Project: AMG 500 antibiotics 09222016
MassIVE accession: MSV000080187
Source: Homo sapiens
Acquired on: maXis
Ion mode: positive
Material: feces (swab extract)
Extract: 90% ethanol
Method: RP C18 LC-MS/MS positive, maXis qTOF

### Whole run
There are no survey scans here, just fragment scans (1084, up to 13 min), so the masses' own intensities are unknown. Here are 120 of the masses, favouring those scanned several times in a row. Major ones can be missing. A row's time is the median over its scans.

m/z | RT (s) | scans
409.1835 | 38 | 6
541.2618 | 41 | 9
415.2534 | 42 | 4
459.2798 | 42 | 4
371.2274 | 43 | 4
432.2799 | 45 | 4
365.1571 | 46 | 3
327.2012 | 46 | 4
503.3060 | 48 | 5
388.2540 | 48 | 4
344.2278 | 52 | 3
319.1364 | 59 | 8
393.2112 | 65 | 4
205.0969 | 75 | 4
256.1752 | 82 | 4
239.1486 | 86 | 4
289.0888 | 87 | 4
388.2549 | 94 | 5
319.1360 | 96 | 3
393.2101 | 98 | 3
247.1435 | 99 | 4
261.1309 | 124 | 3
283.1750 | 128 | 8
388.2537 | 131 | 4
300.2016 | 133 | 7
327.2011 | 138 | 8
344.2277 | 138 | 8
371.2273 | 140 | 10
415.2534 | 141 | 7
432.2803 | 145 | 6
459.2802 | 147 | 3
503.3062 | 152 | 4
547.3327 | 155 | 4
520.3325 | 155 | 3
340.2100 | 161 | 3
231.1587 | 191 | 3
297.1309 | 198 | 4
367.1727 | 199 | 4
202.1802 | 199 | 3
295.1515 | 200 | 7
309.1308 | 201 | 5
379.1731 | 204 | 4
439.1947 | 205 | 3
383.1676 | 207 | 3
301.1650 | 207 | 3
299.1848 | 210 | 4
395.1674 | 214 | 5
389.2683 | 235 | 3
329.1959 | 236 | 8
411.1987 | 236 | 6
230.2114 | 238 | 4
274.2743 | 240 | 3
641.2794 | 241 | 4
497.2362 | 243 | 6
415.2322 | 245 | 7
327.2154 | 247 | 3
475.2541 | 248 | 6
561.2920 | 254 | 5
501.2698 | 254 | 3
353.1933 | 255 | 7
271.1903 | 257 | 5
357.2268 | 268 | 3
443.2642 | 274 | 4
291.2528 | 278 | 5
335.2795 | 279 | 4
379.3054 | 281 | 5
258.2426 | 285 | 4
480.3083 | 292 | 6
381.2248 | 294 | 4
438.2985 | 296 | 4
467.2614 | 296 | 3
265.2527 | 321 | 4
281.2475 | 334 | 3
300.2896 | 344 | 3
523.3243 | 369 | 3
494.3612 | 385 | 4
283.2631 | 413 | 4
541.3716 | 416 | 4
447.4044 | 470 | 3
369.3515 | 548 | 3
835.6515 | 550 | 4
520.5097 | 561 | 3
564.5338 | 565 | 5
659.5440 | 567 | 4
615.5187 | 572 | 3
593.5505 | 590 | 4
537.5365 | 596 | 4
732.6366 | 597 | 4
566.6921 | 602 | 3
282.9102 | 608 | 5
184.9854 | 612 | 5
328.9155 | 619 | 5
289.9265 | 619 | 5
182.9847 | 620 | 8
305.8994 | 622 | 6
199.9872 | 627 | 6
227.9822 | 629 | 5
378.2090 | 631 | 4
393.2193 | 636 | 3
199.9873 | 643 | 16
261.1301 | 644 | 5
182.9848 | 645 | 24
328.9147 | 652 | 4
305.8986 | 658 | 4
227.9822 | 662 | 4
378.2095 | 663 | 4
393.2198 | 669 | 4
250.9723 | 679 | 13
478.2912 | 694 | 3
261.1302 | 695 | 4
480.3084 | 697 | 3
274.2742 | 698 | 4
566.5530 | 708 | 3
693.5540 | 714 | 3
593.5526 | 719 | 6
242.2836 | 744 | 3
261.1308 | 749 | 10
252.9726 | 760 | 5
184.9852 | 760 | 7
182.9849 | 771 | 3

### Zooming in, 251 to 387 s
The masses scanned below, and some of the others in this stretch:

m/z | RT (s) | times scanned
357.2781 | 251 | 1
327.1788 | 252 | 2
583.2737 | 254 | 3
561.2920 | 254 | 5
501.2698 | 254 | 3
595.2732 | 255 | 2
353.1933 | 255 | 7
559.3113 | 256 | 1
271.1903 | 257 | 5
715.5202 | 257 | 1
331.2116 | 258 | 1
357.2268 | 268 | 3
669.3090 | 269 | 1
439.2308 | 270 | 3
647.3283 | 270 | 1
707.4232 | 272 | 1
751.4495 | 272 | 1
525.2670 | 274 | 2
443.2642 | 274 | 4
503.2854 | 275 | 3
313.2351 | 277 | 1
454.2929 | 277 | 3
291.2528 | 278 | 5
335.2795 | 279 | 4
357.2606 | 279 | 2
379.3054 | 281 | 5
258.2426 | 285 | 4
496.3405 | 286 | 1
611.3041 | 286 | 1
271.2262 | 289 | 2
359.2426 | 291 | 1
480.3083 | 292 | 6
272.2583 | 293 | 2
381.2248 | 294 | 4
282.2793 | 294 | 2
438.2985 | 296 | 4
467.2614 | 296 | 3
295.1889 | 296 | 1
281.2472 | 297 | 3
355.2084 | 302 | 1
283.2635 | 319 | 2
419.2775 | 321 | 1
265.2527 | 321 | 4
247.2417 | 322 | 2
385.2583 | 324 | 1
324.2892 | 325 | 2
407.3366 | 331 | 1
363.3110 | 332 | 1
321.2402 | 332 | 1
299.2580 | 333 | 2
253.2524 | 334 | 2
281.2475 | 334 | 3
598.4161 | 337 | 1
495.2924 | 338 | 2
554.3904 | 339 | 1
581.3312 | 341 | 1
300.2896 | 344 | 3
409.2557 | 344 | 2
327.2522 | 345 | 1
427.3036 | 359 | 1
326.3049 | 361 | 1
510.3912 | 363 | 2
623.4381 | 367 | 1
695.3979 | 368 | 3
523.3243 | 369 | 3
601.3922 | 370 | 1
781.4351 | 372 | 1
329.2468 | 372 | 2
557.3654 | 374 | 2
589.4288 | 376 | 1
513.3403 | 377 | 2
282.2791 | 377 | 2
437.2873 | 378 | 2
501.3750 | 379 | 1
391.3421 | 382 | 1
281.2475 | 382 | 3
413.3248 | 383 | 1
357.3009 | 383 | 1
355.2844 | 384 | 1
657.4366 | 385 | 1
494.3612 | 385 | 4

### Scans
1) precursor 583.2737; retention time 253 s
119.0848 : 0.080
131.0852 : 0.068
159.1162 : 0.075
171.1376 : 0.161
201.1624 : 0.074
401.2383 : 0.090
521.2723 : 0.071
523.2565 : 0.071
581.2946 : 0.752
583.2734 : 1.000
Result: Best ion formula, uncertain: C27H44NaO12+. This scan alone may not settle the call.

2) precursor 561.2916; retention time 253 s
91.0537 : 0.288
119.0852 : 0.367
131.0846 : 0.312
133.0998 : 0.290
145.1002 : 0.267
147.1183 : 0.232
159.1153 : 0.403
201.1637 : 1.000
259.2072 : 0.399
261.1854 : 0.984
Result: Small ions: 145.1002 C11H13+, 131.0846 C10H11+, 119.0852 C9H11+, 91.0537 C7H7+. Commonly read as 91.0537 (benzyl or tropylium), though other structures fit.

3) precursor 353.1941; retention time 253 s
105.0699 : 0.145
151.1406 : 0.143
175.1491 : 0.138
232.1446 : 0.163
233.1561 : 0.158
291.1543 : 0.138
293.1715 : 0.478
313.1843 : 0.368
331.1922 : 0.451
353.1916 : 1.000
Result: Best ion formula, uncertain: C17H30NaO6+. This scan alone may not settle the call.

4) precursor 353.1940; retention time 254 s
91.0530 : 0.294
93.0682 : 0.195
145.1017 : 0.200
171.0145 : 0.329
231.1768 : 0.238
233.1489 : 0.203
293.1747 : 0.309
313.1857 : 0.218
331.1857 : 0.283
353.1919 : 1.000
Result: Best ion formula, uncertain: C17H30NaO6+. This scan alone may not settle the call.

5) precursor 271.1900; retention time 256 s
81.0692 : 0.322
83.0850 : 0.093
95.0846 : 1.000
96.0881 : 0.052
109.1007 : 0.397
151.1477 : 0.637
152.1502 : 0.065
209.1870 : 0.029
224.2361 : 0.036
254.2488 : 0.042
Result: C15H27O4+; most likely C15H26O4 as [M+H]+. No structure assigned.
Possible structures for C15H26O4 [M+H]+ (probability):
- 0.08 [(Z)-2-acetyloxyundec-5-enyl] acetate, CCCCCC=CCCC(COC(C)=O)OC(C)=O
- 0.04 CC(=O)OCCC1C(C)(C)CCCC1(C)OC(C)=O
- 0.03 CCCCCC=CCC(CCOC(C)=O)OC(C)=O (in silico)
- 0.85 not listed
Fragment ions:
- m/z 81.0692 C6H9+
- m/z 83.0850 C6H11+
- m/z 95.0846 C7H11+
- m/z 109.1007 C8H13+
- m/z 151.1477 C11H19+

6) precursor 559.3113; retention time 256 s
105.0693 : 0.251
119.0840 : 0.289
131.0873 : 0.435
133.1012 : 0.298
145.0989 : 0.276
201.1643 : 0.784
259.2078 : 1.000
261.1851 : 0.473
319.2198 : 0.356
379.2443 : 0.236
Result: Best ion formula, uncertain: C28H47O11+.

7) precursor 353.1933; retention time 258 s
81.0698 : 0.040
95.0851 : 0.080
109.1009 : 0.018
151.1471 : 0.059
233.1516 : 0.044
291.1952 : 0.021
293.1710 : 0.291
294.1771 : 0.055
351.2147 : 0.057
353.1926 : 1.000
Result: C17H30NaO6+; most likely C17H30O6 as [M+Na]+. No structure assigned.
Possible structures for C17H30O6 [M+Na]+ (probability):
- 0.11 (3,7-diacetyloxy-2,8-dimethylnonan-5-yl) acetate, CC(=O)OC(CC(OC(C)=O)C(C)C)CC(OC(C)=O)C(C)C
- 0.11 2,2-bis(acetyloxymethyl)nonyl acetate, CCCCCCCC(COC(C)=O)(COC(C)=O)COC(C)=O
- 0.78 not listed
Fragment ions:
- m/z 81.0698 C6H9+
- m/z 95.0851 C7H11+
- m/z 109.1009 C8H13+
- m/z 151.1471 C11H19+
- m/z 293.1710 C15H26NaO4+
- m/z 353.1926 C17H30NaO6+ (precursor)

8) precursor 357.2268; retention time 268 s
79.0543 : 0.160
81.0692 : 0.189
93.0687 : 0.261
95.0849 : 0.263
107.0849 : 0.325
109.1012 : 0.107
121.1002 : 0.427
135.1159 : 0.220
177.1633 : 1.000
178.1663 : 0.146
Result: C19H33O6+; most likely C19H32O6 as [M+H]+. No structure assigned.
Fragment ions:
- m/z 79.0543 C6H7+
- m/z 81.0692 C6H9+
- m/z 93.0687 C7H9+
- m/z 95.0849 C7H11+
- m/z 107.0849 C8H11+
- m/z 109.1012 C8H13+
- m/z 121.1002 C9H13+
- m/z 135.1159 C10H15+
- m/z 177.1633 C13H21+

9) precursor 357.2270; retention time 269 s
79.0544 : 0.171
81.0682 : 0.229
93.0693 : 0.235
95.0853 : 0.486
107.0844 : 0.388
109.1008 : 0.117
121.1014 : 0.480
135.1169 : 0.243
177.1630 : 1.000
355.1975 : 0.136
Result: C19H33O6+; most likely C19H32O6 as [M+H]+. No structure assigned.
Fragment ions:
- m/z 79.0544 C6H7+
- m/z 93.0693 C7H9+
- m/z 95.0853 C7H11+
- m/z 107.0844 C8H11+
- m/z 109.1008 C8H13+
- m/z 121.1014 C9H13+
- m/z 135.1169 C10H15+
- m/z 177.1630 C13H21+

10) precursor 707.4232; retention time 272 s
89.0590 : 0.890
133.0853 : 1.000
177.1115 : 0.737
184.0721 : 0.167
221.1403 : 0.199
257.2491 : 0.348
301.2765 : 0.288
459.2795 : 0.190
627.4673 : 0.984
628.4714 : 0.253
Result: C32H67O14S+; most likely C32H66O14S as [M+H]+. No structure assigned. Likely class: Organic sulfuric acids and derivatives.
Fragment ions:
- m/z 89.0590 C4H9O2+
- m/z 133.0853 C6H13O3+
- m/z 177.1115 C8H17O4+
- m/z 459.2795 C20H43O11+
- m/z 627.4673 C32H67O11+

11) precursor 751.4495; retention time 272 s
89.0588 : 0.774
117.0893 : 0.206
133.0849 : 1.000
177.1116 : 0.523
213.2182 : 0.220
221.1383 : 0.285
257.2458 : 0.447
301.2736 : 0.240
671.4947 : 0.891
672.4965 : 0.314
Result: Best ion formula, uncertain: C34H71O15S+.
Possible structures for C34H70O15S [M+H]+ (probability):
- 0.43 CCCCCCCCCCCCOCCOCCOCCOCCOCCOCCOCCOCCOCCOCCOCCOS(=O)(=O)O
- 0.57 not listed
Fragment ions:
- m/z 89.0588 C4H9O2+
- m/z 133.0849 C6H13O3+
- m/z 177.1116 C8H17O4+
- m/z 221.1383 C10H21O5+
- m/z 257.2458 C16H33O2+
- m/z 301.2736 C18H37O3+
- m/z 671.4947 C34H71O12+

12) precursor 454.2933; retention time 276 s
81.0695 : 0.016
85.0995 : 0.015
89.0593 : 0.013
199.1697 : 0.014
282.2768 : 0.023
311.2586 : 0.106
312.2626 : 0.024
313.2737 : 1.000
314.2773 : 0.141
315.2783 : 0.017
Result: LPE 16:0, C21H44NO7P, [M+H]+; lysophosphatidylethanolamine by its class-specific fragments.
Fragment ions:
- m/z 313.2737 C19H37O3+

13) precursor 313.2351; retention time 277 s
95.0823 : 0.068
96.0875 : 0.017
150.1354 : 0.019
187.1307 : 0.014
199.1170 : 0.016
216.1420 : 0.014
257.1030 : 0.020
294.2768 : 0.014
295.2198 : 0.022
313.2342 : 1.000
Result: Ion formula C16H34NaO4+; adduct and structure open. This ion alone may not settle the call.

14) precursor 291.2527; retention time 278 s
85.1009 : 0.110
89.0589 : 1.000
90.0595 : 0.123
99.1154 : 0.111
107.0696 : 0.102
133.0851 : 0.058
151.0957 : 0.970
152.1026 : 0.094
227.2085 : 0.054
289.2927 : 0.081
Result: C16H35O4+; most likely C16H34O4 as [M+H]+. No structure assigned. Likely class: Organooxygen compounds.
Fragment ions:
- m/z 85.1009 C6H13+
- m/z 107.0696 C4H11O3+
- m/z 151.0957 C6H15O4+

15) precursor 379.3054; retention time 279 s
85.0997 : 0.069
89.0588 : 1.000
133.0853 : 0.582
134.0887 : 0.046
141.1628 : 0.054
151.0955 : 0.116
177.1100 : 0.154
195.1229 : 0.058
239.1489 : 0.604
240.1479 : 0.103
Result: C20H43O6+; most likely C20H42O6 as [M+H]+. No structure assigned. Likely class: Organooxygen compounds.
Possible structures for C20H42O6 [M+H]+ (probability):
- 0.43 2-[2-[2-[2-(2-decoxyethoxy)ethoxy]ethoxy]ethoxy]ethanol, CCCCCCCCCCOCCOCCOCCOCCOCCO
- 0.17 CCCCCCCCC(C)OCCOCCOCCOCCOCCO
- 0.04 CCCCCCC(C)CCOCCOCCOCCOCCOCCO
- 0.36 not listed
Fragment ions:
- m/z 89.0588 C4H9O2+
- m/z 133.0853 C6H13O3+
- m/z 141.1628 C10H21+
- m/z 151.0955 C6H15O4+
- m/z 195.1229 C8H19O5+
- m/z 239.1489 C10H23O6+

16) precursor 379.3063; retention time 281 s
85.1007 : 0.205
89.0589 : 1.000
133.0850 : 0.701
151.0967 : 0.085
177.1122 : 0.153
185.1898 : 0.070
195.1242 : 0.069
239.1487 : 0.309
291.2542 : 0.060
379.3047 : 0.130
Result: Level 3: related to the [M+H]+ ion of Laureth-5, CCCCCCCCCCCCOCCOCCOCCOCCOCCO, with -C2H4 (-28.0313 Da). That gives C20H42O6 ([M+H]+). The scaffold is a hypothesis.
Fragment ions:
- m/z 85.1007 C6H13+
- m/z 89.0589 C4H9O2+
- m/z 133.0850 C6H13O3+
- m/z 151.0967 C6H15O4+
- m/z 177.1122 C8H17O4+
- m/z 239.1487 C10H23O6+
- m/z 379.3047 C20H43O6+ (precursor)

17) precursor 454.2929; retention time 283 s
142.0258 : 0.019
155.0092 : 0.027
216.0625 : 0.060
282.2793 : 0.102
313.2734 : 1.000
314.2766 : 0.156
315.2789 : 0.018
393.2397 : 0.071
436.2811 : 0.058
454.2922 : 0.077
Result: LPE 16:0, C21H44NO7P, [M+H]+; lysophosphatidylethanolamine by its class-specific fragments.
Fragment ions:
- m/z 216.0625 C5H15NO6P+
- m/z 282.2793 C18H36NO+
- m/z 313.2734 C19H37O3+
- m/z 393.2397 C19H38O6P+
- m/z 436.2811 C21H43NO6P+
- m/z 454.2922 C21H45NO7P+ (precursor)

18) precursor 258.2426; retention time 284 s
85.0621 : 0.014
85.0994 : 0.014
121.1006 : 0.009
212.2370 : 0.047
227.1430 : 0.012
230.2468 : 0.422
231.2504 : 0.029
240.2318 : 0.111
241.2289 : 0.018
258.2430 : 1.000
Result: C15H32NO2+; most likely C15H31NO2 as [M+H]+. No structure assigned.
Fragment ions:
- m/z 212.2370 C14H30N+
- m/z 230.2468 C14H32NO+
- m/z 240.2318 C15H30NO+
- m/z 258.2430 C15H32NO2+ (precursor)

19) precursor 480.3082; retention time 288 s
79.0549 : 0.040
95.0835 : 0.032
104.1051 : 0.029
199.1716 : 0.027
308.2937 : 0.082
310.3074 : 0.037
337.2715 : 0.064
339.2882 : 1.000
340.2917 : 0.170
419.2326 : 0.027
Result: lysophosphatidylethanolamine; LPE 18:1; C23H46NO7P; [M+H]+.
Fragment ions:
- m/z 79.0549 C6H7+
- m/z 308.2937 C20H38NO+
- m/z 337.2715 C21H37O3+
- m/z 339.2882 C21H39O3+

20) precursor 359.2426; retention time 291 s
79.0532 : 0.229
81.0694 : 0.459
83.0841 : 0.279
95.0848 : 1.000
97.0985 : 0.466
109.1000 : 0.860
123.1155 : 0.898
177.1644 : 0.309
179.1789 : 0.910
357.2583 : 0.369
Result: Best ion formula, uncertain: C19H35O6+. This ion alone may not settle the call.
Fragment ions:
- m/z 79.0532 C6H7+
- m/z 81.0694 C6H9+
- m/z 95.0848 C7H11+
- m/z 109.1000 C8H13+
- m/z 123.1155 C9H15+
- m/z 179.1789 C13H23+

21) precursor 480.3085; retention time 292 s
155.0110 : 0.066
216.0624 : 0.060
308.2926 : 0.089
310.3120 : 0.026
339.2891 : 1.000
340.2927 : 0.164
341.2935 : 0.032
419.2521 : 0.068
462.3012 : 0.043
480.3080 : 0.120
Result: Level 3: LPE 18:1 | C23H46NO7P | [M+H]+.
Fragment ions:
- m/z 216.0624 C5H15NO6P+
- m/z 308.2926 C20H38NO+
- m/z 339.2891 C21H39O3+
- m/z 480.3080 C23H47NO7P+ (precursor)

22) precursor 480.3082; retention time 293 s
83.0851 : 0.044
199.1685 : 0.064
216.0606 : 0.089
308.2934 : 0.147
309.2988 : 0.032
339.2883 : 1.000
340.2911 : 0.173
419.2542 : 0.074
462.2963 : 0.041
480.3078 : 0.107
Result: LPE 18:1, C23H46NO7P, [M+H]+; lysophosphatidylethanolamine by its class-specific fragments.
Fragment ions:
- m/z 83.0851 C6H11+
- m/z 199.1685 C12H23O2+
- m/z 308.2934 C20H38NO+
- m/z 339.2883 C21H39O3+
- m/z 419.2542 C21H40O6P+
- m/z 462.2963 C23H45NO6P+
- m/z 480.3078 C23H47NO7P+ (precursor)

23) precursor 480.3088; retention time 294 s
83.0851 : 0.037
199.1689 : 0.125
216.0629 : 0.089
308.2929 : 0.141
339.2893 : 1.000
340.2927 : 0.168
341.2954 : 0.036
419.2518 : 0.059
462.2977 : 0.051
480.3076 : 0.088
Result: [M+H]+ of LPE 18:1, C23H46NO7P (rule-based lipid annotation).
Fragment ions:
- m/z 199.1689 C12H23O2+
- m/z 216.0629 C5H15NO6P+
- m/z 308.2929 C20H38NO+
- m/z 339.2893 C21H39O3+
- m/z 462.2977 C23H45NO6P+
- m/z 480.3076 C23H47NO7P+ (precursor)

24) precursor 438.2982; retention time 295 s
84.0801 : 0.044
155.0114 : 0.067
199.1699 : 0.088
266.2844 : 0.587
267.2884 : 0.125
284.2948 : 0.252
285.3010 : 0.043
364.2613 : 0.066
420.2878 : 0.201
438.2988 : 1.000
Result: Level 3: C21H44NO6P | [M+H]+ | LPE O-16:1 or isomer. (ether lysophosphatidylethanolamine).
Fragment ions:
- m/z 84.0801 C5H10N+
- m/z 266.2844 C18H36N+
- m/z 284.2948 C18H38NO+
- m/z 364.2613 C18H39NO4P+
- m/z 420.2878 C21H43NO5P+
- m/z 438.2988 C21H45NO6P+ (precursor)

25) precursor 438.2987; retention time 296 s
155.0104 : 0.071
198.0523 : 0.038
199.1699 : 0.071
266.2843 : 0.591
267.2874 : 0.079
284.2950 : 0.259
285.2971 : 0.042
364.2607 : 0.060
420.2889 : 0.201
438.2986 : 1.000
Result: Lipid LPE O-16:1 (C21H44NO6P, [M+H]+); chains and positions are not fixed.
Fragment ions:
- m/z 155.0104 C3H8O5P+
- m/z 198.0523 C5H13NO5P+
- m/z 266.2843 C18H36N+
- m/z 284.2950 C18H38NO+
- m/z 364.2607 C18H39NO4P+
- m/z 438.2986 C21H45NO6P+ (precursor)

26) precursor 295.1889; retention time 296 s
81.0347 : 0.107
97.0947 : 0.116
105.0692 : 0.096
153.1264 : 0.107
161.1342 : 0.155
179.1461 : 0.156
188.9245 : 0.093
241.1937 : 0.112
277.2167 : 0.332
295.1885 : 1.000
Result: Small ions: 105.0692 C8H9+.

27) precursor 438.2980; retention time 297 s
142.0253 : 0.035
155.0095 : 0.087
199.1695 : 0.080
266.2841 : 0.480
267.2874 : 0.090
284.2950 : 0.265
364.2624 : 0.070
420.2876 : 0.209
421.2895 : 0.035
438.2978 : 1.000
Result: Tentative: LPE O-16:1 (C21H44NO6P, [M+H]+). Class: ether lysophosphatidylethanolamine.
Fragment ions:
- m/z 142.0253 C2H9NO4P+
- m/z 155.0095 C3H8O5P+
- m/z 266.2841 C18H36N+
- m/z 284.2950 C18H38NO+
- m/z 420.2876 C21H43NO5P+
- m/z 438.2978 C21H45NO6P+ (precursor)

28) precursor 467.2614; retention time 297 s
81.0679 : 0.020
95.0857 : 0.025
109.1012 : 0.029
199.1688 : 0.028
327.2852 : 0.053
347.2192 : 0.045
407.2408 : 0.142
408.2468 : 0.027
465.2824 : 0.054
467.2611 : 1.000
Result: C23H40NaO8+; most likely C23H40O8 as [M+Na]+. No structure assigned.
Fragment ions:
- m/z 95.0857 C7H11+
- m/z 109.1012 C8H13+
- m/z 199.1688 C12H23O2+
- m/z 467.2611 C23H40NaO8+ (precursor)

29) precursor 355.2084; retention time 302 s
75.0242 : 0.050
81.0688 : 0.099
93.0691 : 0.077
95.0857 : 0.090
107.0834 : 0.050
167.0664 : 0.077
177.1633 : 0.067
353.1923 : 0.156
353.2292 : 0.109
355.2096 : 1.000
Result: Small ions: 95.0857 C7H11+, 93.0691 C7H9+.

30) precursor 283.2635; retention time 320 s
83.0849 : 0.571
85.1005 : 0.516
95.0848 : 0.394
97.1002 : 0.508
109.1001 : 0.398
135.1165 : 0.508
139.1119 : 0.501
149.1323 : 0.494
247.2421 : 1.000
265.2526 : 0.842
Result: Ion formula C18H35O2+; adduct and structure open.
Fragment ions:
- m/z 83.0849 C6H11+
- m/z 85.1005 C6H13+
- m/z 95.0848 C7H11+
- m/z 97.1002 C7H13+
- m/z 109.1001 C8H13+
- m/z 135.1165 C10H15+
- m/z 139.1119 C9H15O+
- m/z 149.1323 C11H17+
- m/z 247.2421 C18H31+
- m/z 265.2526 C18H33O+

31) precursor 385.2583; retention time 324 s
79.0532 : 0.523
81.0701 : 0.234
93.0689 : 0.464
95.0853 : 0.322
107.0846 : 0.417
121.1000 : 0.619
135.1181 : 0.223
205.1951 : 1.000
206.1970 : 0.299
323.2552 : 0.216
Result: Ion formula C21H37O6+; adduct and structure open.
Fragment ions:
- m/z 79.0532 C6H7+
- m/z 81.0701 C6H9+
- m/z 93.0689 C7H9+
- m/z 95.0853 C7H11+
- m/z 107.0846 C8H11+
- m/z 121.1000 C9H13+
- m/z 205.1951 C15H25+

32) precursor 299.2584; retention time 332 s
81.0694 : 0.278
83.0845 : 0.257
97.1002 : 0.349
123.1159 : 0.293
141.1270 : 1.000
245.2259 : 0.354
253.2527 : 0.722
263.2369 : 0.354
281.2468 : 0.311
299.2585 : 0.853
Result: Ion formula C18H35O3+; adduct and structure open. Likely class: Fatty Acyls.
Fragment ions:
- m/z 81.0694 C6H9+
- m/z 83.0845 C6H11+
- m/z 97.1002 C7H13+
- m/z 123.1159 C9H15+
- m/z 141.1270 C9H17O+
- m/z 245.2259 C18H29+
- m/z 253.2527 C17H33O+
- m/z 263.2369 C18H31O+
- m/z 281.2468 C18H33O2+
- m/z 299.2585 C18H35O3+ (precursor)

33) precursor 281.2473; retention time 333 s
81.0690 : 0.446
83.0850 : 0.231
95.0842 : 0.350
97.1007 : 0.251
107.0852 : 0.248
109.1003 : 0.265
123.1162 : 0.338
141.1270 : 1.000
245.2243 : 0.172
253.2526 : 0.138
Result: Ion formula C18H33O2+; adduct and structure open.
Fragment ions:
- m/z 81.0690 C6H9+
- m/z 83.0850 C6H11+
- m/z 97.1007 C7H13+
- m/z 107.0852 C8H11+
- m/z 109.1003 C8H13+
- m/z 123.1162 C9H15+
- m/z 141.1270 C9H17O+
- m/z 253.2526 C17H33O+

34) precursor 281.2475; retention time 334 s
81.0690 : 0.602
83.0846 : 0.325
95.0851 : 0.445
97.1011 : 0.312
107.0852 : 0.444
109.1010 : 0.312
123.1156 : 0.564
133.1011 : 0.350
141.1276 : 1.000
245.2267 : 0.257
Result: Ion formula C18H33O2+; adduct and structure open.
Fragment ions:
- m/z 81.0690 C6H9+
- m/z 83.0846 C6H11+
- m/z 95.0851 C7H11+
- m/z 97.1011 C7H13+
- m/z 107.0852 C8H11+
- m/z 109.1010 C8H13+
- m/z 123.1156 C9H15+
- m/z 133.1011 C10H13+
- m/z 141.1276 C9H17O+
- m/z 245.2267 C18H29+

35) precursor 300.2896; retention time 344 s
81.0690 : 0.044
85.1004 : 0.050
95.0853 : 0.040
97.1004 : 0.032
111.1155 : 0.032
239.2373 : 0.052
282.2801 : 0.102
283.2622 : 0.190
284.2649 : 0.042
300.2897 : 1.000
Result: Ion formula C18H38NO2+; adduct and structure open. Likely class: Organonitrogen compounds.
Fragment ions:
- m/z 81.0690 C6H9+
- m/z 85.1004 C6H13+
- m/z 95.0853 C7H11+
- m/z 97.1004 C7H13+
- m/z 111.1155 C8H15+
- m/z 239.2373 C16H31O+
- m/z 283.2622 C18H35O2+
- m/z 300.2897 C18H38NO2+ (precursor)

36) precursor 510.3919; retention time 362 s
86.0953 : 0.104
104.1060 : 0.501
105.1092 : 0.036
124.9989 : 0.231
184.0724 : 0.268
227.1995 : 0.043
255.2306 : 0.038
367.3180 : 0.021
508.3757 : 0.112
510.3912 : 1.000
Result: C26H56NO6P, [M+H]+: LPC O-18:0 or an isomer (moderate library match). (ether lysophosphatidylcholine).
Fragment ions:
- m/z 86.0953 C5H12N+
- m/z 104.1060 C5H14NO+
- m/z 124.9989 C2H6O4P+
- m/z 184.0724 C5H15NO4P+
- m/z 510.3912 C26H57NO6P+ (precursor)

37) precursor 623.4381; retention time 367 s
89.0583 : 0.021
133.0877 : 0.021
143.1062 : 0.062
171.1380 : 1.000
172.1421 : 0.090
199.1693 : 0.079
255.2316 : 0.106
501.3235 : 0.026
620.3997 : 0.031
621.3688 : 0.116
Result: Small ions: 171.1380 C10H19O2+, 143.1062 C8H15O2+.

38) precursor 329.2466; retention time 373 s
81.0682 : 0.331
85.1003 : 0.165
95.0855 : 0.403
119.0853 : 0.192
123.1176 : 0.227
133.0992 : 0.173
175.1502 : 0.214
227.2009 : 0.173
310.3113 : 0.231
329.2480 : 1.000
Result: Ion formula C22H33O2+; adduct and structure open.

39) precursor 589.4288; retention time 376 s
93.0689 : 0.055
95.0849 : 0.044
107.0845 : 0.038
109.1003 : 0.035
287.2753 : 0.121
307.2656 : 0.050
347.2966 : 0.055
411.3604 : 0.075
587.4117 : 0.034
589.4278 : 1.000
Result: Best ion formula, uncertain: C30H62NaO9+. This ion alone may not settle the call.

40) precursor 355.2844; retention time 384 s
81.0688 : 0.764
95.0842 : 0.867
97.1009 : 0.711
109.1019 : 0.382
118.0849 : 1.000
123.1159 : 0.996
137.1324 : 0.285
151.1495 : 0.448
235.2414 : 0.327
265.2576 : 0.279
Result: Small ions: 137.1324 C10H17+, 123.1159 C9H15+, 97.1009 C7H13+.

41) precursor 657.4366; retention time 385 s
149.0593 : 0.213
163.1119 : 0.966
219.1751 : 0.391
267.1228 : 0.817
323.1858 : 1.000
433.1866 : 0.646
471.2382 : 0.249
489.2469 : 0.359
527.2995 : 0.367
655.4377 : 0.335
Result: Ion formula C39H61O8+; adduct and structure open. Likely class: Benzene and substituted derivatives.
Fragment ions:
- m/z 149.0593 C9H9O2+
- m/z 163.1119 C11H15O+
- m/z 267.1228 C14H19O5+
- m/z 471.2382 C27H35O7+
- m/z 489.2469 C27H37O8+
- m/z 527.2995 C31H43O7+

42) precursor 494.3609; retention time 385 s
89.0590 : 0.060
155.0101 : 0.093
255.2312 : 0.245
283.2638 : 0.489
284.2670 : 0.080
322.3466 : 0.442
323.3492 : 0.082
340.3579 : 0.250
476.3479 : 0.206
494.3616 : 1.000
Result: Ion formula C25H53NO6P+; adduct and structure open. Likely class: Glycerophospholipids.
Fragment ions:
- m/z 155.0101 C3H8O5P+
- m/z 255.2312 C16H31O2+
- m/z 322.3466 C22H44N+
- m/z 476.3479 C25H51NO5P+
- m/z 494.3616 C25H53NO6P+ (precursor)

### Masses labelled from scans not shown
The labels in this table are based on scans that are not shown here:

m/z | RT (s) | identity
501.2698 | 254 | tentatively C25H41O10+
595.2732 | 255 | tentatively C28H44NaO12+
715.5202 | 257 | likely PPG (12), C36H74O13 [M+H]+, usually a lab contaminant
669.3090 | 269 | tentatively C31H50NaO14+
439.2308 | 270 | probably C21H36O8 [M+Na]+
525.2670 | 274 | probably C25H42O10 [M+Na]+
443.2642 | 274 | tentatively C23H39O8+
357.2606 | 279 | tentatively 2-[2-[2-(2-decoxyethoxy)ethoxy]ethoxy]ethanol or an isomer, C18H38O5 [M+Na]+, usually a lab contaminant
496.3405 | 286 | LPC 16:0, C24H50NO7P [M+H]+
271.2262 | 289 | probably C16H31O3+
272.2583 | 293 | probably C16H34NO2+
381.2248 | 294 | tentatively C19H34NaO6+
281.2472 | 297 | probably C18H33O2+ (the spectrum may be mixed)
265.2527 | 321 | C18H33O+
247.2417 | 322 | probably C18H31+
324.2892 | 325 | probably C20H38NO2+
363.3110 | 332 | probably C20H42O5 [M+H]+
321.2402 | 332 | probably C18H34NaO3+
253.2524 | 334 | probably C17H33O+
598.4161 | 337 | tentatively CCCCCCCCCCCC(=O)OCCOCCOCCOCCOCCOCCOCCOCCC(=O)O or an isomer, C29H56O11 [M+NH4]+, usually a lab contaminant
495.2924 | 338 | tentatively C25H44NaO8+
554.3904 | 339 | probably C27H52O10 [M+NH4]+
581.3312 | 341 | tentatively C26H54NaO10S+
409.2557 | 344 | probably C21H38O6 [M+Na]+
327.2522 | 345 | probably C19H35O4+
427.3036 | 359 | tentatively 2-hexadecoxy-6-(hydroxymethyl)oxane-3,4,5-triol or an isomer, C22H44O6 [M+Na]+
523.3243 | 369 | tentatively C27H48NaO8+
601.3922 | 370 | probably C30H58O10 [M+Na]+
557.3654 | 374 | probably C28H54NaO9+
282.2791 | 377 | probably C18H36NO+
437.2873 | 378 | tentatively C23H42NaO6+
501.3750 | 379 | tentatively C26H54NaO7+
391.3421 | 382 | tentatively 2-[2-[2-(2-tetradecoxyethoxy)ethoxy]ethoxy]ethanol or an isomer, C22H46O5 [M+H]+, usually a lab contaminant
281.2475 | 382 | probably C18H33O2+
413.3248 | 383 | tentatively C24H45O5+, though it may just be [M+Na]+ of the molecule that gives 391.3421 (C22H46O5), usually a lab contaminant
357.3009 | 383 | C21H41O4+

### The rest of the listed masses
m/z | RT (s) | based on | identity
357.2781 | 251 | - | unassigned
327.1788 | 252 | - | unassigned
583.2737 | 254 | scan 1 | tentatively C27H44NaO12+
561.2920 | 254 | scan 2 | unassigned
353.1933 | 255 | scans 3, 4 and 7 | probably C17H30O6 [M+Na]+
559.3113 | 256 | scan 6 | tentatively C28H47O11+
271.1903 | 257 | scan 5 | probably C15H26O4 [M+H]+
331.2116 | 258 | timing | probably [M+H]+ of the molecule that gives 353.1933 (C17H30O6)
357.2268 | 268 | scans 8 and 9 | probably C19H32O6 [M+H]+
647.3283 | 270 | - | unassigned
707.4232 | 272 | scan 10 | probably C32H66O14S [M+H]+
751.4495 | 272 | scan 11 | tentatively C34H71O15S+
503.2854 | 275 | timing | probably [M+H]+ of the molecule that gives 525.2670 (C25H42O10)
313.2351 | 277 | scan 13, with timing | probably [M+Na]+ of the molecule that gives 291.2528 (C16H34O4)
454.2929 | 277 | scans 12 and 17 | LPE 16:0, C21H44NO7P [M+H]+
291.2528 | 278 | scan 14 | probably C16H34O4 [M+H]+
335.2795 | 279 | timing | probably [M+H]+ of the molecule that gives 357.2606 (C18H38O5), usually a lab contaminant
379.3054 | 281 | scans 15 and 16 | probably C20H42O6 [M+H]+
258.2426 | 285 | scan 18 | probably C15H31NO2 [M+H]+
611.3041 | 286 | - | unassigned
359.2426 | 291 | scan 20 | tentatively C19H35O6+
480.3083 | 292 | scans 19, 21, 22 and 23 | LPE 18:1, C23H46NO7P [M+H]+
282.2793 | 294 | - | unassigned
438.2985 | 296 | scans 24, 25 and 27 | LPE O-16:1, C21H44NO6P [M+H]+
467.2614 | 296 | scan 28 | probably C23H40O8 [M+Na]+
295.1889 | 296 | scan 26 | unassigned
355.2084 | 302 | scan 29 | unassigned
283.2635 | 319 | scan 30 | C18H35O2+
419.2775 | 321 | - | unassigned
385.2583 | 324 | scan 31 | C21H37O6+
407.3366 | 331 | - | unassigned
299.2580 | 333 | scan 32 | C18H35O3+
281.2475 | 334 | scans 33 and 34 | C18H33O2+
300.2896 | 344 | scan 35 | C18H38NO2+
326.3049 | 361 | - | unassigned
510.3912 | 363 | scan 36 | tentatively LPC O-18:0 or an isomer, C26H56NO6P [M+H]+
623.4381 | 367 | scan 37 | unassigned
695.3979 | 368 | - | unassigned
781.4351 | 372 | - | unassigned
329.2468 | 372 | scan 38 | probably C22H33O2+
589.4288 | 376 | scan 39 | tentatively C30H62NaO9+
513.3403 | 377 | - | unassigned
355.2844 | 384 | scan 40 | unassigned
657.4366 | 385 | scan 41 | C39H61O8+
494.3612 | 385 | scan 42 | C25H53NO6P+

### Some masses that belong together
- At 255 s, 2 masses probably come from one molecule, C17H30O6: 353.1933 [M+Na]+ and 331.2116 [M+H]+.
- At 274 s, 2 masses probably come from one molecule, C25H42O10: 525.2670 [M+Na]+ and 503.2854 [M+H]+.
- At 278 s, 2 masses probably come from one molecule, C16H34O4: 291.2528 [M+H]+ and 313.2351 [M+Na]+.
- At 279 s, 2 masses probably come from one molecule, tentatively 2-[2-[2-(2-decoxyethoxy)ethoxy]ethoxy]ethanol or an isomer (C18H38O5), usually a lab contaminant: 357.2606 [M+Na]+ and 335.2795 [M+H]+.